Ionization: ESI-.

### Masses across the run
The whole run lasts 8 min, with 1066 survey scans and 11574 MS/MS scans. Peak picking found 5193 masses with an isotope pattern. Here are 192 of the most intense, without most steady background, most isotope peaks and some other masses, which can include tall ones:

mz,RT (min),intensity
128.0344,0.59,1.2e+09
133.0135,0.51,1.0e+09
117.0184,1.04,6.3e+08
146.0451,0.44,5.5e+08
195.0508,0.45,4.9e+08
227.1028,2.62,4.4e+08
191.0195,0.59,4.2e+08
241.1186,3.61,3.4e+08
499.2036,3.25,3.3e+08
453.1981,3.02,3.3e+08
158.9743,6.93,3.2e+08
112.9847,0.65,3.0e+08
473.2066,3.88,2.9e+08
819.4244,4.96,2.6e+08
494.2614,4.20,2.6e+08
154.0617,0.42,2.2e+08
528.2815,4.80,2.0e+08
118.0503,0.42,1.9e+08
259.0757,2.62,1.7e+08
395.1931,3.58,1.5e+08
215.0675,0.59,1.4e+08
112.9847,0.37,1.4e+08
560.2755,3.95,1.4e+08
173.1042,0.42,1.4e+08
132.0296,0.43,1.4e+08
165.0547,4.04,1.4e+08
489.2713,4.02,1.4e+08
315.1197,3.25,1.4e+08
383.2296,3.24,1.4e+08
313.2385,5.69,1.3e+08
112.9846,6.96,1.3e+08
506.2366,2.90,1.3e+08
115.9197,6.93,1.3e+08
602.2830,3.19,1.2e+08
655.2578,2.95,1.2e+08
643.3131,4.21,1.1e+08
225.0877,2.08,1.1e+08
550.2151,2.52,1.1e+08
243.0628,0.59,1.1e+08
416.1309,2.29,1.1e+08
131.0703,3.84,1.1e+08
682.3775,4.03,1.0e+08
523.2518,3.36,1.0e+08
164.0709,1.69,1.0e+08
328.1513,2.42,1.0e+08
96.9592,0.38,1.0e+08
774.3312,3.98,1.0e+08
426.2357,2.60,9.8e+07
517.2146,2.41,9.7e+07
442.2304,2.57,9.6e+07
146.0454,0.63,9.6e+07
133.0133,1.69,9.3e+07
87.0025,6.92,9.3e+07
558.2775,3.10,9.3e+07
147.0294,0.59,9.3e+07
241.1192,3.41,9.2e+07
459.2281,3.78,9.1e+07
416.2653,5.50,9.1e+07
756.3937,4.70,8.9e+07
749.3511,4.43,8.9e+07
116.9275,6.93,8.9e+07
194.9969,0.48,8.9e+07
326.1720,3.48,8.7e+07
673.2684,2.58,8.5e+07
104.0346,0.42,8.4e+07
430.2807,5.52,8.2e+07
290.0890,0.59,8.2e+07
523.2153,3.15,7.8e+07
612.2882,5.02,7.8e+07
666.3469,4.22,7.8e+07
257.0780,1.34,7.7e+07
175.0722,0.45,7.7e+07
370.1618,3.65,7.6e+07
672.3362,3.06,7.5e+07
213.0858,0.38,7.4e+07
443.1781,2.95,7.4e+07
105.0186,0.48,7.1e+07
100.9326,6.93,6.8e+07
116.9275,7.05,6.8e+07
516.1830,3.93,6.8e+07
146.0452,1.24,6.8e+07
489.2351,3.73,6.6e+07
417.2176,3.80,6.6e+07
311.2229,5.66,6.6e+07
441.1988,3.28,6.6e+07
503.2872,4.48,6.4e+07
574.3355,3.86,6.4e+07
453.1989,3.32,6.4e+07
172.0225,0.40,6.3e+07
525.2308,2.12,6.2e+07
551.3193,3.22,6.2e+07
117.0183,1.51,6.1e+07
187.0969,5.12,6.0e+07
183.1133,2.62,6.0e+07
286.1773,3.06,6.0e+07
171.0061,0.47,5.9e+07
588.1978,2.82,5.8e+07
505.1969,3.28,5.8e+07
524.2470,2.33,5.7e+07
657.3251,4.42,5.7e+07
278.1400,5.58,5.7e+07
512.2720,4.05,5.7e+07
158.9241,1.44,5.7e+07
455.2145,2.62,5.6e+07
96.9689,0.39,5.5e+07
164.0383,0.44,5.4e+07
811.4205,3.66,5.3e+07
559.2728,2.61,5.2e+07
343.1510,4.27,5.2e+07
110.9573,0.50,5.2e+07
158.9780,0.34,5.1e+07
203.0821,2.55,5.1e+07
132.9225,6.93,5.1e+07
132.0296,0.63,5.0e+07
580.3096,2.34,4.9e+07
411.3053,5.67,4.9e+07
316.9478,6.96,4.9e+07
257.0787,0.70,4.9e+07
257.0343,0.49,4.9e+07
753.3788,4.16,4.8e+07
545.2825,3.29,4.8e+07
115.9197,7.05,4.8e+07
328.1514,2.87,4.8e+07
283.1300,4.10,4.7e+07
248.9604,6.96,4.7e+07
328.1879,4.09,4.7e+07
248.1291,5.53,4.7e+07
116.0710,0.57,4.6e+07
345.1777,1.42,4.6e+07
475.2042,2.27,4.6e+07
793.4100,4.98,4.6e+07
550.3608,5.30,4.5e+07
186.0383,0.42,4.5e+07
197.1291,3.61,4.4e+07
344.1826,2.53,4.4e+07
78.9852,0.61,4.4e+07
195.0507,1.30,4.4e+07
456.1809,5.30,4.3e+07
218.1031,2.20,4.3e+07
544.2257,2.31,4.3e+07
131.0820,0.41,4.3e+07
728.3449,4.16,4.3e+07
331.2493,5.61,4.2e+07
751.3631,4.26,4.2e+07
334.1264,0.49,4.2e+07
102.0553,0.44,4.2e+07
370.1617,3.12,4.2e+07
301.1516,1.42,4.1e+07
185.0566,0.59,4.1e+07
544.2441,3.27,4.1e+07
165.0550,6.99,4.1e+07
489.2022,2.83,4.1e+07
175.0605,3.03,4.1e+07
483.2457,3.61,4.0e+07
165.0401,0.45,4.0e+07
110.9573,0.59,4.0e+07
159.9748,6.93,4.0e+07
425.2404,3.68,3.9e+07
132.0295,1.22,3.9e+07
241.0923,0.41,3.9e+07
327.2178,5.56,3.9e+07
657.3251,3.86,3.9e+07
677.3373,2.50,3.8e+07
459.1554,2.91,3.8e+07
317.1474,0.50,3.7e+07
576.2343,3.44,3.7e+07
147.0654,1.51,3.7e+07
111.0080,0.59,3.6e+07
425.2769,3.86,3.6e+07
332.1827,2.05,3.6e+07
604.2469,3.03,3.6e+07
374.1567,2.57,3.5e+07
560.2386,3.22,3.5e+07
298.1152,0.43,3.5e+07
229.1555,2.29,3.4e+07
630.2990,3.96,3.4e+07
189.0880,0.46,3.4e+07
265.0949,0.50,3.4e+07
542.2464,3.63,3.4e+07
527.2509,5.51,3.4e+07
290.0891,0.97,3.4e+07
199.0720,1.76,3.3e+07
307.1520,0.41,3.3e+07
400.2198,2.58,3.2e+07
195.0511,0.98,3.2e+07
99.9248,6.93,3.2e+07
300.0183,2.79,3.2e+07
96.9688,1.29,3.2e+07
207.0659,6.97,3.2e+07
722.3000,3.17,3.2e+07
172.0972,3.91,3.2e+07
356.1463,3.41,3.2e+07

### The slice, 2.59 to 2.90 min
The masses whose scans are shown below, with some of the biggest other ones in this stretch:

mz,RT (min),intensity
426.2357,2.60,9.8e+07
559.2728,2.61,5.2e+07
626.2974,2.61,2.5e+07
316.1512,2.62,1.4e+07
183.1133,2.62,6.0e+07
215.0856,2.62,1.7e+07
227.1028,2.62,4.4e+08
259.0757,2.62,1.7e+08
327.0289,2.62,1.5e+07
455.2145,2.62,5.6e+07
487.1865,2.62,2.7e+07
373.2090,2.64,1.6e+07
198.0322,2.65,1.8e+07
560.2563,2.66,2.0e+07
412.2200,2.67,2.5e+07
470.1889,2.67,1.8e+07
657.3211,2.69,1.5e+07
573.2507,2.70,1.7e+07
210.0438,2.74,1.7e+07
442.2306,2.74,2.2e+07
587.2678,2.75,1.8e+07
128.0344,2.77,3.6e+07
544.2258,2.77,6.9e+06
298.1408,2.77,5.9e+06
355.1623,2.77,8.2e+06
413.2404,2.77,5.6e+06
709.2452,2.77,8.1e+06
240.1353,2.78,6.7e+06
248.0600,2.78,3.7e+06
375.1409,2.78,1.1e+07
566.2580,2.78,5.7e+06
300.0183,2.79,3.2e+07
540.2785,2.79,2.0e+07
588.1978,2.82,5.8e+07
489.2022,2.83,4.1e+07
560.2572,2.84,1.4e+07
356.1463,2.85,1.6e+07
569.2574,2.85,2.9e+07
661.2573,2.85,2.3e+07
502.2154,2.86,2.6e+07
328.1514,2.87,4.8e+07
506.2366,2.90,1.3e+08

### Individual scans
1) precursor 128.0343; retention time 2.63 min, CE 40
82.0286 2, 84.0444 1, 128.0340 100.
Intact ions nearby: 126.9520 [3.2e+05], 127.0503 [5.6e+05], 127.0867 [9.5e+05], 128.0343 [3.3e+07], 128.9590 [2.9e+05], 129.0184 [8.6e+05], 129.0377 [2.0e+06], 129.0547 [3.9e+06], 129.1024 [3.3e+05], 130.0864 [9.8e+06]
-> Ion formula C5H6NO3-; adduct and structure open. Estimated probability 1.00. Class: Carboxylic acids and derivatives. May be an in-source fragment.
Peak formulas, by exact mass:
- 82.0286 C4H4NO- (loss of CH2O2)
- 84.0444 C4H6NO- (loss of CO2)
- 128.0340 C5H6NO3- precursor

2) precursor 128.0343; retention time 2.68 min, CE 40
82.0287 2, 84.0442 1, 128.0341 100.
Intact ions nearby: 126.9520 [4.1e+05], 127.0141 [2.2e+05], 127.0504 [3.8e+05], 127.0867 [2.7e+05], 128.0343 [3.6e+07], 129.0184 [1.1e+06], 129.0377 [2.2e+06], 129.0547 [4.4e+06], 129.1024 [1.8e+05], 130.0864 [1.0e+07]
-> Ion formula C5H6NO3-; adduct and structure open. Estimated probability 1.00. Class: Carboxylic acids and derivatives. May be an in-source fragment.
Peak formulas, by exact mass:
- 82.0287 C4H4NO- (loss of CH2O2)
- 84.0442 C4H6NO- (loss of CO2)
- 128.0341 C5H6NO3- precursor

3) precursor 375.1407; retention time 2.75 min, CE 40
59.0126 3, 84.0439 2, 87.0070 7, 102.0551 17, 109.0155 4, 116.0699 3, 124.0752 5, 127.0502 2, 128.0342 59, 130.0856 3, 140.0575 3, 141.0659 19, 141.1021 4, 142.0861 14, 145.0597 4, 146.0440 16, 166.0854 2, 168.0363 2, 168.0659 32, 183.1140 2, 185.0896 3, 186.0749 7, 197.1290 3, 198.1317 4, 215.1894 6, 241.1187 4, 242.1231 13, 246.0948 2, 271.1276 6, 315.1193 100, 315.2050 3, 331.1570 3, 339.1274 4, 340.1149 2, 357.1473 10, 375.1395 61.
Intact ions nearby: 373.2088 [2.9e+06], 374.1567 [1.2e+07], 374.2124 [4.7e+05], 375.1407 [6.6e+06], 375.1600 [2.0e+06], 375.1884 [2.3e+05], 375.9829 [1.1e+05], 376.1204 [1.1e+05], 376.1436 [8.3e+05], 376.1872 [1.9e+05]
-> Ion formula probably C15H23N2O9-. This ion alone may not settle the call. Estimated probability 0.88.
Peak formulas, by exact mass:
- 87.0070 C3H3O3-
- 102.0551 C4H8NO2-
- 124.0752 C7H10NO-
- 128.0342 C5H6NO3-
- 141.0659 C6H9N2O2-
- 142.0861 C7H12NO2-
- 145.0597 C5H9N2O3-
- 146.0440 C5H8NO4-
- 168.0659 C8H10NO3-
- 186.0749 C8H12NO4-
- 241.1187 C11H17N2O4-
- 271.1276 C12H19N2O5-
- 315.1193 C13H19N2O7- (loss of C2H4O2)
- 375.1395 C15H23N2O9- precursor

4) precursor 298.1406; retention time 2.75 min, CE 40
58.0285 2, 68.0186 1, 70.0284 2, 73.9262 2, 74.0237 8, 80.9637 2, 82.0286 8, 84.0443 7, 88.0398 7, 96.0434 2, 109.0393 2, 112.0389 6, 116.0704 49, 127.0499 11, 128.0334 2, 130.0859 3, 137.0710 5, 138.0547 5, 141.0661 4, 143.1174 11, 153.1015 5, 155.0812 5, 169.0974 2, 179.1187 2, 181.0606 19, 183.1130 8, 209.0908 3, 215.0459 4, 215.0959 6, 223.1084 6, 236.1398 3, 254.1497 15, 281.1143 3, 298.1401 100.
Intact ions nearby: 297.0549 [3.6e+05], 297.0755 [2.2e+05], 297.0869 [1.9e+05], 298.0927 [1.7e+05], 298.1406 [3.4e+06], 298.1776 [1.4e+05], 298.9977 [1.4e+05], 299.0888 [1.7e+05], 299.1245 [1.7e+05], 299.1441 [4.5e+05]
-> Ion formula C13H20N3O5-; adduct and structure open. Estimated probability 0.93.
Peak formulas, by exact mass:
- 74.0237 C2H4NO2-
- 82.0286 C4H4NO-
- 84.0443 C4H6NO-
- 88.0398 C3H6NO2-
- 96.0434 C5H6NO-
- 112.0389 C5H6NO2-
- 116.0704 C5H10NO2-
- 127.0499 C5H7N2O2-
- 128.0334 C5H6NO3-
- 130.0859 C6H12NO2-
- 137.0710 C7H9N2O-
- 138.0547 C7H8NO2-
- 141.0661 C6H9N2O2-
- 143.1174 C7H15N2O-
- 153.1015 C8H13N2O-
- 155.0812 C7H11N2O2-
- 181.0606 C8H9N2O3-
- 183.1130 C9H15N2O2-
- 209.0908 C10H13N2O3- (loss of C3H7NO2)
- 223.1084 C11H15N2O3- (loss of C2H5NO2)
- 236.1398 C12H18N3O2- (loss of CH2O3)
- 254.1497 C12H20N3O3- (loss of CO2)
- 298.1401 C13H20N3O5- precursor

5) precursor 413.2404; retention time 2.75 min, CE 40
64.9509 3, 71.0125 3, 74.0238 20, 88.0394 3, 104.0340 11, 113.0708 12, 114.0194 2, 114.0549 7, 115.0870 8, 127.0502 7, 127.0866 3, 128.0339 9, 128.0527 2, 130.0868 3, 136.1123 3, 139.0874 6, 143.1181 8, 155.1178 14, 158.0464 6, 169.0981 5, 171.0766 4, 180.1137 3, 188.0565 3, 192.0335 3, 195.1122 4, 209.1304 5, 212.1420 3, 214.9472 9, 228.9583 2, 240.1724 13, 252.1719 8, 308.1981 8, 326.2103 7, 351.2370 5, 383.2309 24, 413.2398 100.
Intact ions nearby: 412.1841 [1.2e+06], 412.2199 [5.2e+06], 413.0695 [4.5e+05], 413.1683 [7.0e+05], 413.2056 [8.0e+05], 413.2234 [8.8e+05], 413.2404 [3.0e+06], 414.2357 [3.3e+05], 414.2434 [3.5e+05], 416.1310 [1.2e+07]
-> Low-mass fragments fit 139.0874 C7H11N2O-, 136.1123 C9H14N-, 128.0339 C5H6NO3-, 115.0870 C5H11N2O-, 114.0549 C5H8NO2-, 114.0194 C4H4NO3-, 113.0708 C5H9N2O-, 104.0340 C3H6NO3-, 88.0394 C3H6NO2-, 74.0238 C2H4NO2-, 71.0125 C3H3O2-. Often a marker: 74.0238 (glycinate); isomers are possible. Formula: undetermined. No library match.

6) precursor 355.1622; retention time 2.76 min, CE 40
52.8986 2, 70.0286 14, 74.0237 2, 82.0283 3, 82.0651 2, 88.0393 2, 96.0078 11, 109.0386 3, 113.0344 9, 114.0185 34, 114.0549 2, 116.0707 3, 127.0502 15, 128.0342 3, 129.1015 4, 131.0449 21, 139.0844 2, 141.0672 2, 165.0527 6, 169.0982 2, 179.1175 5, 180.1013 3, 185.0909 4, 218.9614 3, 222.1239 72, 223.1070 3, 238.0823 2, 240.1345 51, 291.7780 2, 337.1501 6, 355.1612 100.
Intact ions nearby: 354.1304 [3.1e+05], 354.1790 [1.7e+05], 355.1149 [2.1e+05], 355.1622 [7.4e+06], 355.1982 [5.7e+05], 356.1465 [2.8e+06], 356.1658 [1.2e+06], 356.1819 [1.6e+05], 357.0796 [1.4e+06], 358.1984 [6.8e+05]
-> C15H23N4O6-; most likely C15H24N4O6 as [M-H]-. No structure assigned. Estimated probability 0.97.
Candidates for C15H24N4O6 [M-H]-, with the chance of each:
- 0.12 CCC(C)C(NC(=O)C1CCC(=O)N1)C(=O)NC(CC(N)=O)C(=O)O (in silico)
- 0.88 something else
Peak formulas, by exact mass:
- 70.0286 C3H4NO-
- 82.0283 C4H4NO-
- 96.0078 C4H2NO2-
- 113.0344 C4H5N2O2-
- 114.0185 C4H4NO3-
- 127.0502 C5H7N2O2-
- 128.0342 C5H6NO3-
- 129.1015 C6H13N2O-
- 131.0449 C4H7N2O3-
- 179.1175 C10H15N2O-
- 180.1013 C10H14NO2-
- 185.0909 C8H13N2O3-
- 222.1239 C11H16N3O2-
- 223.1070 C11H15N2O3-
- 337.1501 C15H21N4O5- (loss of H2O)
- 355.1612 C15H23N4O6- precursor

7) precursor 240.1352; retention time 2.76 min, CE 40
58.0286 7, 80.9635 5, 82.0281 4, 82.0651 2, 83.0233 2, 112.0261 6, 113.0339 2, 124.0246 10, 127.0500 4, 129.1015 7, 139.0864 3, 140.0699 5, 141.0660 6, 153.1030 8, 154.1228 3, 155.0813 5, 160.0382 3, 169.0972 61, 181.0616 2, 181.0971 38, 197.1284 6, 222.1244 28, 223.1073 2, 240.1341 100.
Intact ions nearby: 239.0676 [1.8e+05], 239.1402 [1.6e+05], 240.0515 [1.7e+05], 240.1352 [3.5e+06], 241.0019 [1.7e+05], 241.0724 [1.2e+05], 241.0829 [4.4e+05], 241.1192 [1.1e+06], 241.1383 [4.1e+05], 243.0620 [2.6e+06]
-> Comes out with scan 6, which has this ion among its fragments, so it may be a piece broken off in the ion source. Going by this scan only: Ion formula C11H18N3O3-; adduct and structure open. Estimated probability 0.91. Class: Carboxylic acids and derivatives.
Peak formulas, by exact mass:
- 58.0286 C2H4NO-
- 82.0281 C4H4NO-
- 83.0233 C3H3N2O-
- 113.0339 C4H5N2O2-
- 127.0500 C5H7N2O2-
- 129.1015 C6H13N2O-
- 139.0864 C7H11N2O-
- 140.0699 C7H10NO2-
- 141.0660 C6H9N2O2- (loss of C5H9NO)
- 153.1030 C8H13N2O- (loss of C3H5NO2)
- 154.1228 C9H16NO- (loss of C2H2N2O2)
- 155.0813 C7H11N2O2- (loss of C4H7NO)
- 169.0972 C8H13N2O2- (loss of C3H5NO)
- 181.0971 C9H13N2O2- (loss of C2H5NO)
- 197.1284 C10H17N2O2- (loss of HNCO)
- 222.1244 C11H16N3O2- (loss of H2O)
- 240.1341 C11H18N3O3- precursor

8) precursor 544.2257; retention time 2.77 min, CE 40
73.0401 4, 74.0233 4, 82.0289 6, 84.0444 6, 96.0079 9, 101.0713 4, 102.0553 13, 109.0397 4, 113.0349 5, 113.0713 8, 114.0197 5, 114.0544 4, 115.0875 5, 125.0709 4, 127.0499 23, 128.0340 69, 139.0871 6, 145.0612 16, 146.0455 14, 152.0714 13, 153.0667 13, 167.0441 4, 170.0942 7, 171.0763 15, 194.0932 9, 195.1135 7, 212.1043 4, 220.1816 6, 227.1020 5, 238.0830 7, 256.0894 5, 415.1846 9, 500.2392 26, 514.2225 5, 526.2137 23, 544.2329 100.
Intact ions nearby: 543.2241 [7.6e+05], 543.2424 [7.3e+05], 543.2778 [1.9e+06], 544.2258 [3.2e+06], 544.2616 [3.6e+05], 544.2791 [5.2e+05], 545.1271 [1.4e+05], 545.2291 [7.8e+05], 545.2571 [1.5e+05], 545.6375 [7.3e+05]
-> Mass differences fit H2O to 526.2137. Low-mass fragments fit 152.0714 C8H10NO2-, 128.0340 C5H6NO3-, 115.0875 C5H11N2O-, 114.0197 C4H4NO3-, 113.0713 C5H9N2O-, 102.0553 C4H8NO2-, 101.0713 C4H9N2O-, 84.0444 C4H6NO-, 82.0289 C4H4NO-, 74.0233 C2H4NO2-, 73.0401 C2H5N2O-. Formula: undetermined. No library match.

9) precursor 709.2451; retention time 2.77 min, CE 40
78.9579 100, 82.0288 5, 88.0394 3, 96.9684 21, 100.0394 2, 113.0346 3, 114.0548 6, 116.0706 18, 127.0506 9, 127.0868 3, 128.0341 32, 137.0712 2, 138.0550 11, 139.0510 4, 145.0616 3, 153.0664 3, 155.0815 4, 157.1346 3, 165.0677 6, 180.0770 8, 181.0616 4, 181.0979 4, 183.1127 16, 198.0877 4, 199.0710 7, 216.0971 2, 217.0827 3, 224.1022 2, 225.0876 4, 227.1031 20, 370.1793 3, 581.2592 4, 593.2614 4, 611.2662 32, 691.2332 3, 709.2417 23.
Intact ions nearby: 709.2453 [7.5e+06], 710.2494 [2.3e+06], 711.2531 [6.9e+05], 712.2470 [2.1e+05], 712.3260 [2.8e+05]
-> Mass differences fit H3PO4 to 611.2662. Low-mass fragments fit 128.0341 C5H6NO3-, 116.0706 C5H10NO2-, 114.0548 C5H8NO2-. Formula: undetermined. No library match.

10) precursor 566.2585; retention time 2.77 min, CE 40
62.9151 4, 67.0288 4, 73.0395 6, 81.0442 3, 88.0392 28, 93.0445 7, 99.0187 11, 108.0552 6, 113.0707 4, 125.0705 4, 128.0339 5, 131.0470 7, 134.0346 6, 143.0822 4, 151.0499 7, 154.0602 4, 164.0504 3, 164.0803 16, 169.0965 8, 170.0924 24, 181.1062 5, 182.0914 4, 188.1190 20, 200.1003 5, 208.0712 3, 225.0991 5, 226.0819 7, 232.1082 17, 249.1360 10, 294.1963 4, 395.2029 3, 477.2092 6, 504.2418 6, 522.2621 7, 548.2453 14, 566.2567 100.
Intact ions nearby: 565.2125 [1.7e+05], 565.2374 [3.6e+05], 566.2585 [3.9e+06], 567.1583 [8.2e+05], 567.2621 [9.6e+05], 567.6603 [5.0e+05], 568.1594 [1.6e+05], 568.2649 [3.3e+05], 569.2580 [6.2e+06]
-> Mass differences fit H2O to 548.2453, CO2 to 522.2621. Low-mass fragments fit 128.0339 C5H6NO3-, 113.0707 C5H9N2O-, 99.0187 C3H3N2O2-, 88.0392 C3H6NO2-, 73.0395 C2H5N2O-, 67.0288 C3H3N2-. Formula: undetermined. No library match.

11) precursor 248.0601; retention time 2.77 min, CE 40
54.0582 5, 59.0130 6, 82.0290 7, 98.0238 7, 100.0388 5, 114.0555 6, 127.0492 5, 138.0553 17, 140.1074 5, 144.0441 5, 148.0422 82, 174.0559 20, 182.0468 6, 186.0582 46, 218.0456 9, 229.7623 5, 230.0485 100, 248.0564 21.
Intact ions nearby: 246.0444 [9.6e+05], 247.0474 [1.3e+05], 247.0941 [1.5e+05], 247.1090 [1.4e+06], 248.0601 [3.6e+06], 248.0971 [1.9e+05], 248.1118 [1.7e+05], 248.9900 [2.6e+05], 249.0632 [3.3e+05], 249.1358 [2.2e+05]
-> Tentatively N-succinyl methionine, CSCCC(NC(=O)CCC(=O)O)C(=O)O (C9H15NO5S, [M-H]-). Estimated probability 0.63.
Candidates for C9H15NO5S [M-H]-, with the chance of each:
- 0.63 N-succinyl methionine, CSCCC(NC(=O)CCC(=O)O)C(=O)O
- 0.37 something else
Peak formulas, by exact mass:
- 59.0130 C2H3O2-
- 82.0290 C4H4NO-
- 98.0238 C4H4NO2-
- 100.0388 C4H6NO2-
- 114.0555 C5H8NO2-
- 138.0553 C7H8NO2-
- 140.1074 C8H14NO-
- 144.0441 C9H6NO-
- 148.0422 C5H10NO2S-
- 182.0468 C5H12NO4S- (loss of C4H2O)
- 186.0582 C8H12NO2S- (loss of CH2O3)
- 218.0456 C8H12NO4S- (loss of CH2O)
- 230.0485 C9H12NO4S- (loss of H2O)
- 248.0564 C9H14NO5S- precursor

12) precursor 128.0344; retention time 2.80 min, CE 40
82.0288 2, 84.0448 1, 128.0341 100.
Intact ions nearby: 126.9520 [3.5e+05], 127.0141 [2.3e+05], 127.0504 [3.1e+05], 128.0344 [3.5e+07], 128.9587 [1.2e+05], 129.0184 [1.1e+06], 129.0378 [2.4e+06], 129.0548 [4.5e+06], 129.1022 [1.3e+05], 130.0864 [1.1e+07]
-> Ion formula C5H6NO3-; adduct and structure open. May be an in-source fragment. Estimated probability 1.00.
Peak formulas, by exact mass:
- 82.0288 C4H4NO- (loss of CH2O2)
- 84.0448 C4H6NO- (loss of CO2)
- 128.0341 C5H6NO3- precursor

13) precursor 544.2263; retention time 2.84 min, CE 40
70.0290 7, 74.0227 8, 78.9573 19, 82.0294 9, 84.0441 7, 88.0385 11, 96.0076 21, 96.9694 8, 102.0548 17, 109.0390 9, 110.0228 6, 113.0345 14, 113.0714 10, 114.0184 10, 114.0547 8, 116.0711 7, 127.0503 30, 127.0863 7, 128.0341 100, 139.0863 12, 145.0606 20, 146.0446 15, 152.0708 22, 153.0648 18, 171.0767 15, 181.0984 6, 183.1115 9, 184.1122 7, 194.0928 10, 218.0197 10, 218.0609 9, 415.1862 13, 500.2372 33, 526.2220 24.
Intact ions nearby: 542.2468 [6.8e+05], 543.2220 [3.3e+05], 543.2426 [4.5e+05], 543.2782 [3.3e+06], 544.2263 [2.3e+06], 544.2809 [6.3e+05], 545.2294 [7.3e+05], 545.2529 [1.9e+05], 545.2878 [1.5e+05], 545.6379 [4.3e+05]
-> Low-mass fragments fit 128.0341 C5H6NO3-, 116.0711 C5H10NO2-, 114.0184 C4H4NO3-, 113.0714 C5H9N2O-, 102.0548 C4H8NO2-, 88.0385 C3H6NO2-, 82.0294 C4H4NO-, 70.0290 C3H4NO-. Formula: undetermined. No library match.

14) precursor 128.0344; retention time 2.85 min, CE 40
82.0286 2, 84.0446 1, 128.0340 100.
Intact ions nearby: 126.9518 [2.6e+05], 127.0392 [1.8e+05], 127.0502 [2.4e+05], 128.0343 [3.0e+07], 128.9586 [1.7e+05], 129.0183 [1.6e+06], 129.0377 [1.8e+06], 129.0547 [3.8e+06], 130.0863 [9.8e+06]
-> Ion formula C5H6NO3-; adduct and structure open. Estimated probability 1.00. Class: Carboxylic acids and derivatives.
Peak formulas, by exact mass:
- 82.0286 C4H4NO- (loss of CH2O2)
- 84.0446 C4H6NO- (loss of CO2)
- 128.0340 C5H6NO3- precursor

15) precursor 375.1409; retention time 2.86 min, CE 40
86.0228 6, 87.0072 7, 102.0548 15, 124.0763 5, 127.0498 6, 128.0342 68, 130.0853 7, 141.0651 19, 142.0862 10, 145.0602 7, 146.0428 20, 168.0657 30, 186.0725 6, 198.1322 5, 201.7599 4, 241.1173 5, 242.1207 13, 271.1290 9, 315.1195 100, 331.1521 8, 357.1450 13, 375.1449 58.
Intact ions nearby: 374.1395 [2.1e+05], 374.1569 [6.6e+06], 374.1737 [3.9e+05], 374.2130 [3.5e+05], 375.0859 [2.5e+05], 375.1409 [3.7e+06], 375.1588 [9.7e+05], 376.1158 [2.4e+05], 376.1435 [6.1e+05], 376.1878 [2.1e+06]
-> Mass differences fit C2H4O2 to 315.1195. Low-mass fragments fit 128.0342 C5H6NO3-, 102.0548 C4H8NO2-, 87.0072 C3H3O3-, 86.0228 C3H4NO2-. Formula: undetermined. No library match.

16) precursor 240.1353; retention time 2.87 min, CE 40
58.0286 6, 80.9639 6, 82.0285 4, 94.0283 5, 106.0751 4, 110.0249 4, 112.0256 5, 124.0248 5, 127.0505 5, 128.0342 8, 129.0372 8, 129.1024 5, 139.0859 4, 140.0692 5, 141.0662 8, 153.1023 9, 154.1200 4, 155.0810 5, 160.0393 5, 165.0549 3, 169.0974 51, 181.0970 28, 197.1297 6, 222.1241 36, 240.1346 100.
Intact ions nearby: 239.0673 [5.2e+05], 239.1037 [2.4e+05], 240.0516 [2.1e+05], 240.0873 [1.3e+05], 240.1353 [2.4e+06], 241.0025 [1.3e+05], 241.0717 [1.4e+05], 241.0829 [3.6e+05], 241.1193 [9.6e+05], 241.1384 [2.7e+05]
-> Elutes with scan 6, whose fragments include this mass, so it may be a piece broken off in the ion source. From this scan alone: Ion formula C11H18N3O3-; adduct and structure open. Estimated probability 0.91. Class: Carboxylic acids and derivatives. May be an in-source fragment.
Peak formulas, by exact mass:
- 58.0286 C2H4NO-
- 82.0285 C4H4NO-
- 94.0283 C5H4NO-
- 110.0249 C5H4NO2-
- 127.0505 C5H7N2O2-
- 128.0342 C5H6NO3-
- 129.1024 C6H13N2O-
- 139.0859 C7H11N2O-
- 140.0692 C7H10NO2-
- 141.0662 C6H9N2O2- (loss of C5H9NO)
- 153.1023 C8H13N2O- (loss of C3H5NO2)
- 155.0810 C7H11N2O2- (loss of C4H7NO)
- 165.0549 C9H9O3- (loss of C2H9N3)
- 169.0974 C8H13N2O2- (loss of C3H5NO)
- 181.0970 C9H13N2O2- (loss of C2H5NO)
- 222.1241 C11H16N3O2- (loss of H2O)
- 240.1346 C11H18N3O3- precursor

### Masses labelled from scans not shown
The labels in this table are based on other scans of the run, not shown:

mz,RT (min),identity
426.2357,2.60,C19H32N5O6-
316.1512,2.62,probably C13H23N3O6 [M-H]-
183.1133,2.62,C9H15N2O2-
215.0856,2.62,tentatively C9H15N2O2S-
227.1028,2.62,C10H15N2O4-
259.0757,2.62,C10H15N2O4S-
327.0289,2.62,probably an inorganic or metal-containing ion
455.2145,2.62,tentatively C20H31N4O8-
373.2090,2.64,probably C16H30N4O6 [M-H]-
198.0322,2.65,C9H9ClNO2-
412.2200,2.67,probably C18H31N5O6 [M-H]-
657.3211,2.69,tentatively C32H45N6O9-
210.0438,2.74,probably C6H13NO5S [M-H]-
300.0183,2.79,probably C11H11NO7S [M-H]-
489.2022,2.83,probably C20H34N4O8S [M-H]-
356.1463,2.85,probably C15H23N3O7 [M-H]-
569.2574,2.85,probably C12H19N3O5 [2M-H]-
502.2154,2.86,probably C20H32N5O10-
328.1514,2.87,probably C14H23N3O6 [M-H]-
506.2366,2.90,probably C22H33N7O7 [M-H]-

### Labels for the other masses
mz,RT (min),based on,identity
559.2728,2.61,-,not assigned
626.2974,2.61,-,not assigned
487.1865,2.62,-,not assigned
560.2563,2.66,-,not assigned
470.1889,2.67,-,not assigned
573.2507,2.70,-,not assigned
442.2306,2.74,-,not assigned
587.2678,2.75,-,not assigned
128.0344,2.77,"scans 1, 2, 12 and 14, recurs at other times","C5H6NO3- (perhaps background, or a peak's tail)"
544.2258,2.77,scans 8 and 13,not assigned
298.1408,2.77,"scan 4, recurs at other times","C13H20N3O5- (perhaps background, or a peak's tail)"
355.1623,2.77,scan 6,probably C15H24N4O6 [M-H]-
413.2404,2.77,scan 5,not assigned
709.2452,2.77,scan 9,not assigned
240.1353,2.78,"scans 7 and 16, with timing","C11H18N3O3-, probably an in-source fragment of the molecule that gives 355.1623 (C15H24N4O6)"
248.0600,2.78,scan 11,"tentatively N-succinyl methionine, C9H15NO5S [M-H]-"
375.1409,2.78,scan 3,tentatively C15H23N2O9-
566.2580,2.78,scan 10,not assigned
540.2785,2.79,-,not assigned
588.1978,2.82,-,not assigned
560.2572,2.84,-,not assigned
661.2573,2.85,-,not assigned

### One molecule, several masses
- At 2.77 min, 2 masses probably come from one molecule, C15H24N4O6: 355.1623 [M-H]- and 240.1353 fragment.